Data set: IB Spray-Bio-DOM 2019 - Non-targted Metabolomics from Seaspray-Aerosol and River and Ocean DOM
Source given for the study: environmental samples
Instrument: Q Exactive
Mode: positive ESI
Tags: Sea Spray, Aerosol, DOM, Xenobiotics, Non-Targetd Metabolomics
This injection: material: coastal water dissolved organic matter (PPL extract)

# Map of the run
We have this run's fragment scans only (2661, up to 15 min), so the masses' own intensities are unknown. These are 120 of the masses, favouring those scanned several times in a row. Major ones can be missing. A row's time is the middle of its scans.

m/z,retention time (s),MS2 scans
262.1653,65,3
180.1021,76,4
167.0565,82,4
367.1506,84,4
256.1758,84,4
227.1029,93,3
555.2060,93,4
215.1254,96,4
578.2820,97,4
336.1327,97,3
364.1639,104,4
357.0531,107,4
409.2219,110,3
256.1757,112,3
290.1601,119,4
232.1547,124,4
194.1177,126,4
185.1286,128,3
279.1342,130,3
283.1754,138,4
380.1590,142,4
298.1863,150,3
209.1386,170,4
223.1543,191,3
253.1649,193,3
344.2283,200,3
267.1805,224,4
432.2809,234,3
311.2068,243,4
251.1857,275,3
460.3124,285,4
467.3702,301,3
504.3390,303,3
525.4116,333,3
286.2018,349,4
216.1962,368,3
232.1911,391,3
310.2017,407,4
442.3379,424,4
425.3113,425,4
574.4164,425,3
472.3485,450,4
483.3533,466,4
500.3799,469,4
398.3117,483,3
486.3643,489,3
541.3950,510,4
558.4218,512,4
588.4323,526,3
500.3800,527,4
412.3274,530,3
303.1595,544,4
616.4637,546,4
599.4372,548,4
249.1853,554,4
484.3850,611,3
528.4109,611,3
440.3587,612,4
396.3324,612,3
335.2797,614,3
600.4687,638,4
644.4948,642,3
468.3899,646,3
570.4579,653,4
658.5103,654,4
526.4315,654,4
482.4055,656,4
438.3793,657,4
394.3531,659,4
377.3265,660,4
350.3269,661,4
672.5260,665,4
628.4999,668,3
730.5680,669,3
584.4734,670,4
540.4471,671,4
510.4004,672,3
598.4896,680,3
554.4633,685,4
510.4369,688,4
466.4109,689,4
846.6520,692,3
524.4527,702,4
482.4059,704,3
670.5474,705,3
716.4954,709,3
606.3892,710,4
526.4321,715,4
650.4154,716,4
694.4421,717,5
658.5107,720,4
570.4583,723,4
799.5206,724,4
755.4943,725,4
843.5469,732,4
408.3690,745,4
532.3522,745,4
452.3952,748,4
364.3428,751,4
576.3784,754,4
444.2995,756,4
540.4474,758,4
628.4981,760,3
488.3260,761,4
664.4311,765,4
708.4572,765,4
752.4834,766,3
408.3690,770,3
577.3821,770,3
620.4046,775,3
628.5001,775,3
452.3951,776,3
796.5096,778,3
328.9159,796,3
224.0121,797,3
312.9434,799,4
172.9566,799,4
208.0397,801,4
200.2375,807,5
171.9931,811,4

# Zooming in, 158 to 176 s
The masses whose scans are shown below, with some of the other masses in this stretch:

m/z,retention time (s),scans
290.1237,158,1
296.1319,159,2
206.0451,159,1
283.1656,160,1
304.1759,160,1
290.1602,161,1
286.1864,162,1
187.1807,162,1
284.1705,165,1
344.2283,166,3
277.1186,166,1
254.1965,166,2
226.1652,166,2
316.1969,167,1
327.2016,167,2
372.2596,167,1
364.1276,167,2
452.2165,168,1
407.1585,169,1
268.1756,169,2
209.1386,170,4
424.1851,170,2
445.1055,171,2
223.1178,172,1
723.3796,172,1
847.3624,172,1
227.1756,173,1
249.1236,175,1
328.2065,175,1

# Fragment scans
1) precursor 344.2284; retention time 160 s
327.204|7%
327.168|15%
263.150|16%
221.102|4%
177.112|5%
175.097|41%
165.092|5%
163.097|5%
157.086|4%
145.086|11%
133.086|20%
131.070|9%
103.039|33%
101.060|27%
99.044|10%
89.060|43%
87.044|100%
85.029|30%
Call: [M+NH4]+ of C14H30O8; a weak lead is heptaethylene glycol, OCCOCCOCCOCCOCCOCCOCCO or something close to it. (p = 0.62).
Possible structures for C14H30O8 [M+NH4]+ (probability): heptaethylene glycol, OCCOCCOCCOCCOCCOCCOCCO, p=25%; other, p=75%
Assigned peaks: 263.150 = C12H23O6+; 177.112 = C8H17O4+; 175.097 = C8H15O4+; 165.092 = C10H13O2+; 163.097 = C7H15O4+; 157.086 = C8H13O3+; 145.086 = C7H13O3+; 131.070 = C6H11O3+; 103.039 = C4H7O3+; 101.060 = C5H9O2+; 99.044 = C5H7O2+; 89.060 = C4H9O2+; 87.044 = C4H7O2+; 85.029 = C4H5O2+

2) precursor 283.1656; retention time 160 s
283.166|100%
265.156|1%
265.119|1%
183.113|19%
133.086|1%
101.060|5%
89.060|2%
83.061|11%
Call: Ion formula probably C14H23N2O4+. (p = 0.62).
Possible structures for C14H23N2O4 [M]+ (probability): Cc1n(CCCCC(=O)O)cc[n+]1CCCCC(=O)O (in silico), p=16%; other, p=84%
Assigned peaks: 283.166 = precursor; 265.156 = C14H21N2O3+; 183.113 = C9H15N2O2+; 101.060 = C5H9O2+; 83.061 = C4H7N2+

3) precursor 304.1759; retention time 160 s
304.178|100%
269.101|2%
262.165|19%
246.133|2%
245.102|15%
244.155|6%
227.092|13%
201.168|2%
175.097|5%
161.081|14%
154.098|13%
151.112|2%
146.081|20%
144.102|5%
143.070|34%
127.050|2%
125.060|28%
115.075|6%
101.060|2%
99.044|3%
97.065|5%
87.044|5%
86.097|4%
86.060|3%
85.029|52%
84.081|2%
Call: CAR 7:1;O2, C14H25NO6, [M+H]+; acylcarnitine by its class-specific fragments.
Assigned peaks: 304.178 = precursor; 262.165 = C12H24NO5+; 246.133 = C11H20NO5+; 245.102 = C11H17O6+; 244.155 = C12H22NO4+; 227.092 = C11H15O5+; 175.097 = C8H15O4+; 161.081 = C7H13O4+; 151.112 = C10H15O+; 146.081 = C6H12NO3+; 144.102 = C7H14NO2+; 143.070 = C7H11O3+; 125.060 = C7H9O2+; 115.075 = C6H11O2+; 101.060 = C5H9O2+; 99.044 = C5H7O2+; 97.065 = C6H9O+; 87.044 = C4H7O2+; 86.097 = C5H12N+; 86.060 = C4H8NO+; 85.029 = C4H5O2+; 84.081 = C5H10N+

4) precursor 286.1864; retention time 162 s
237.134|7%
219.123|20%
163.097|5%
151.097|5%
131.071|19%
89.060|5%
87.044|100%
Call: Ion C11H28NO7+, likely [M+NH4]+ of C11H24O7; structure open. (p = 0.86). Class: Organooxygen compounds.
Possible structures for C11H24O7 [M+NH4]+ (probability): COC(O)COCCOCCOCCOCCO, p=23%; other, p=77%
Assigned peaks: 237.134 = C10H21O6+; 219.123 = C10H19O5+; 151.097 = C6H15O4+; 131.071 = C6H11O3+; 89.060 = C4H9O2+; 87.044 = C4H7O2+

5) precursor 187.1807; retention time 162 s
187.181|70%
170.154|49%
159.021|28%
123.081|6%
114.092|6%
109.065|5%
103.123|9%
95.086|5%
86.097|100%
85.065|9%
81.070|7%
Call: Ion C10H23N2O+, likely [M+H]+ of C10H22N2O; structure open. (p = 0.92).
Possible structures for C10H22N2O [M+H]+ (probability): C5:0 Cadaverine, CCCCC(=O)NCCCCCN (in silico), p=6%; N-(5-aminopentyl)-3-methylbutanamide, CC(C)CC(=O)NCCCCCN (in silico), p=5%; other, p=89%
Assigned peaks: 187.181 = precursor; 170.154 = C10H20NO+; 114.092 = C6H12NO+; 103.123 = C5H15N2+; 95.086 = C7H11+; 86.097 = C5H12N+; 85.065 = C5H9O+; 81.070 = C6H9+

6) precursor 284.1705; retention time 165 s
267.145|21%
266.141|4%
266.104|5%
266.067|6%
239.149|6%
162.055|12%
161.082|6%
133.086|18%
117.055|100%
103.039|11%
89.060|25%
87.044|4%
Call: [M+NH4]+ of C11H22O7; best candidate, uncertain: COC(=O)COCCOCCOCCOCCO. (p = 0.66).
Possible structures for C11H22O7 [M+NH4]+ (probability): COC(=O)COCCOCCOCCOCCO, p=66%; other, p=34%
Assigned peaks: 267.145 = C11H23O7+; 239.149 = C10H23O6+; 117.055 = C5H9O3+; 103.039 = C4H7O3+; 89.060 = C4H9O2+; 87.044 = C4H7O2+

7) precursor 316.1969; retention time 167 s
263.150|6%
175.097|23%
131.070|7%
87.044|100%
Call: Ion formula probably C12H30NO8+. (p = 0.66).
Assigned peaks: 263.150 = C12H23O6+; 131.070 = C6H11O3+; 87.044 = C4H7O2+

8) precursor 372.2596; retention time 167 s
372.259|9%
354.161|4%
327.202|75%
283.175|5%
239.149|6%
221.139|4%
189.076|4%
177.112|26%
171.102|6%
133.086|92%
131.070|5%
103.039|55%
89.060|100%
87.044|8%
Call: Ion C16H38NO8+, likely [M+NH4]+ of C16H34O8; structure open. (p = 0.85). Class: Organooxygen compounds.
Assigned peaks: 372.259 = precursor; 327.202 = C14H31O8+; 283.175 = C12H27O7+; 239.149 = C10H23O6+; 189.076 = C8H13O5+; 177.112 = C8H17O4+; 171.102 = C9H15O3+; 131.070 = C6H11O3+; 103.039 = C4H7O3+; 89.060 = C4H9O2+; 87.044 = C4H7O2+

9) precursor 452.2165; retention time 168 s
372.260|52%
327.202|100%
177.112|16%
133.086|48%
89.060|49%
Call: Precursor loses SO3 to 372.260. By mass alone: 89.060 C4H9O2+. Often a marker: 89.060 (polyethylene glycol unit); isomers are possible. No formula scored well. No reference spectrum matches.

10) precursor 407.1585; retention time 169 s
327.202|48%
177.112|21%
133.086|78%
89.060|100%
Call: [M+H]+ of C14H30O11S, probably O=S(=O)(O)OCCOCCOCCOCCOCCOCCOCCO. (p = 0.74). Class: Organic sulfuric acids and derivatives.
Possible structures for C14H30O11S [M+H]+ (probability): O=S(=O)(O)OCCOCCOCCOCCOCCOCCOCCO, p=74%; other, p=26%
Assigned peaks: 327.202 = C14H31O8+ (*OCCOCCOCCOCCOCCOCCOCCO); 177.112 = C8H17O4+ (*CCOCCOCCOCCO); 89.060 = C4H9O2+ (*CCOCCO)

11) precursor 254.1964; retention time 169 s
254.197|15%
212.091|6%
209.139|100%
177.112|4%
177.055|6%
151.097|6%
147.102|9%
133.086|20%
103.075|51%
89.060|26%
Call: Ion C11H28NO5+, likely [M+NH4]+ of C11H24O5; structure open. (p = 0.76). Class: Organooxygen compounds.
Possible structures for C11H24O5 [M+NH4]+ (probability): 1-[2-[2-(2-ethoxyethoxy)ethoxy]ethoxy]-2-methoxyethane, CCOCCOCCOCCOCCOC, p=21%; other, p=79%
Assigned peaks: 254.197 = precursor; 209.139 = C9H21O5+; 177.112 = C8H17O4+; 151.097 = C6H15O4+; 103.075 = C5H11O2+; 89.060 = C4H9O2+

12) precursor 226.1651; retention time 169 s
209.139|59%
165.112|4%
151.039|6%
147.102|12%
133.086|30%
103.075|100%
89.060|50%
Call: [M+NH4]+ of C9H20O5, probably COCCOCCOCCOCCO. (p = 0.81). Class: Organooxygen compounds.
Possible structures for C9H20O5 [M+NH4]+ (probability): COCCOCCOCCOCCO, p=81%; other, p=19%
Assigned peaks: 209.139 = C9H21O5+; 165.112 = C7H17O4+; 147.102 = C7H15O3+ (*CCOCCOCCOC); 103.075 = C5H11O2+ (*CCOCCOC); 89.060 = C4H9O2+

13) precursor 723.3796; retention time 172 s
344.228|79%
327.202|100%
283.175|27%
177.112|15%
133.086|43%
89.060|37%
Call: By mass alone: 89.060 C4H9O2+. Often a marker: 89.060 (polyethylene glycol unit); isomers are possible. No formula scored well. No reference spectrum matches.

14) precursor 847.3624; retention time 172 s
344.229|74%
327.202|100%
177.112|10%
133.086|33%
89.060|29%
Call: By mass alone: 89.060 C4H9O2+. Often a marker: 89.060 (polyethylene glycol unit); isomers are possible. No formula scored well. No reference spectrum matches.

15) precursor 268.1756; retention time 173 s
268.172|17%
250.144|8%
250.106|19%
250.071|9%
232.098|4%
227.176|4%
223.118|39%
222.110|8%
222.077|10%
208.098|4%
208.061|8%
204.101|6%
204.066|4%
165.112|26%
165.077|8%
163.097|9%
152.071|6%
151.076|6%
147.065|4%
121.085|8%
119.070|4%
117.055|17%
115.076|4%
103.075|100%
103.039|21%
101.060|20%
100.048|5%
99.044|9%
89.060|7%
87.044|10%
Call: Ion C11H26NO6+, likely [M+NH4]+ of C11H22O6; structure open. (p = 0.81).
Assigned peaks: 223.118 = C9H19O6+; 165.112 = C7H17O4+; 165.077 = C6H13O5+; 163.097 = C7H15O4+; 152.071 = C8H10NO2+; 151.076 = C9H11O2+; 147.065 = C6H11O4+; 121.085 = C5H13O3+; 119.070 = C5H11O3+; 117.055 = C5H9O3+; 115.076 = C6H11O2+; 103.075 = C5H11O2+; 103.039 = C4H7O3+; 101.060 = C5H9O2+; 99.044 = C5H7O2+; 89.060 = C4H9O2+; 87.044 = C4H7O2+

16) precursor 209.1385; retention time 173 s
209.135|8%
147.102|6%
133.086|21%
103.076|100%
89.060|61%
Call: Elutes with scan 12, and the two masses fit one molecule, C9H20O5, as [M+NH4]+ there and [M+H]+ here. [M+H]+ of C9H20O5, probably COCCOCCOCCOCCO. (p = 0.82). Class: Organooxygen compounds.
Possible structures for C9H20O5 [M+H]+ (probability): COCCOCCOCCOCCO, p=82%; other, p=18%
Assigned peaks: 147.102 = C7H15O3+ (*CCOCCOCCOC); 103.076 = C5H11O2+ (*CCOCCOC); 89.060 = C4H9O2+

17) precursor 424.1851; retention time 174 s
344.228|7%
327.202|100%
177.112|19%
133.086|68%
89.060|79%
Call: Comes out with scan 10, and the two masses fit one molecule, C14H30O11S, as [M+H]+ there and [M+NH4]+ here. [M+NH4]+ of C14H30O11S; best candidate, uncertain: O=S(=O)(O)OCCOCCOCCOCCOCCOCCOCCO. (p = 0.69). Class: Organic sulfuric acids and derivatives.
Possible structures for C14H30O11S [M+NH4]+ (probability): O=S(=O)(O)OCCOCCOCCOCCOCCOCCOCCO, p=69%; other, p=31%
Assigned peaks: 327.202 = C14H31O8+; 177.112 = C8H17O4+; 89.060 = C4H9O2+

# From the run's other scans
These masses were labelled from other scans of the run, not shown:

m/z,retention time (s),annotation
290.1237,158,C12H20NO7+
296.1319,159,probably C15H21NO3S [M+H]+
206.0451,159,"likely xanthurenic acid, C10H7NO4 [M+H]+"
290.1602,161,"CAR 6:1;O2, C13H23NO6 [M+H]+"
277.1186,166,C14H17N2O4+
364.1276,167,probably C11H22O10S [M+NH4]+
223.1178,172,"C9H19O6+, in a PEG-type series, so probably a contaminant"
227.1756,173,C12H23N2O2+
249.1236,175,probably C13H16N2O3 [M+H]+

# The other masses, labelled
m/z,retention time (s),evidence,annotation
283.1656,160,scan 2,tentatively C14H23N2O4+
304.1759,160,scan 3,"CAR 7:1;O2, C14H25NO6 [M+H]+"
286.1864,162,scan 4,"probably C11H24O7 [M+NH4]+, in a PEG-type series, so probably a contaminant"
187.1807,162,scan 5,probably C10H22N2O [M+H]+
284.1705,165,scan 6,"tentatively COC(=O)COCCOCCOCCOCCO, C11H22O7 [M+NH4]+, usually a lab contaminant"
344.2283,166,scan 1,"tentatively heptaethylene glycol or an isomer, C14H30O8 [M+NH4]+, usually a lab contaminant"
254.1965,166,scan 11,probably C11H24O5 [M+NH4]+
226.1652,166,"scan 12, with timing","probably [M+NH4]+ of the molecule that gives 209.1386 (likely COCCOCCOCCOCCO), usually a lab contaminant"
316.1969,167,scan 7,tentatively C12H30NO8+
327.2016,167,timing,"probably [M+H]+ of the molecule that gives 344.2283 (tentatively heptaethylene glycol or an isomer), usually a lab contaminant"
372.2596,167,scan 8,"probably C16H34O8 [M+NH4]+, in a PEG-type series, so probably a contaminant"
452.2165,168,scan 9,not assigned
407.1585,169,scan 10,"likely O=S(=O)(O)OCCOCCOCCOCCOCCOCCOCCO, C14H30O11S [M+H]+, usually a lab contaminant"
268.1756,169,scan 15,probably C11H22O6 [M+NH4]+
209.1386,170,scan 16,"likely COCCOCCOCCOCCO, C9H20O5 [M+H]+, usually a lab contaminant"
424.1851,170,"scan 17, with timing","probably [M+NH4]+ of the molecule that gives 407.1585 (likely O=S(=O)(O)OCCOCCOCCOCCOCCOCCOCCO), usually a lab contaminant"
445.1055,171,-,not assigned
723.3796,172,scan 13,not assigned
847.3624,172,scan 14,not assigned
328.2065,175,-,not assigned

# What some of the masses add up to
- At 166 s, 2 masses probably come from one molecule, tentatively heptaethylene glycol or an isomer (C14H30O8), usually a lab contaminant: 344.2283 [M+NH4]+ and 327.2016 [M+H]+.
- At 169 s, 2 masses probably come from one molecule, likely O=S(=O)(O)OCCOCCOCCOCCOCCOCCOCCO (C14H30O11S), usually a lab contaminant: 407.1585 [M+H]+ and 424.1851 [M+NH4]+.
- At 170 s, 2 masses probably come from one molecule, likely COCCOCCOCCOCCO (C9H20O5), usually a lab contaminant: 209.1386 [M+H]+ and 226.1652 [M+NH4]+.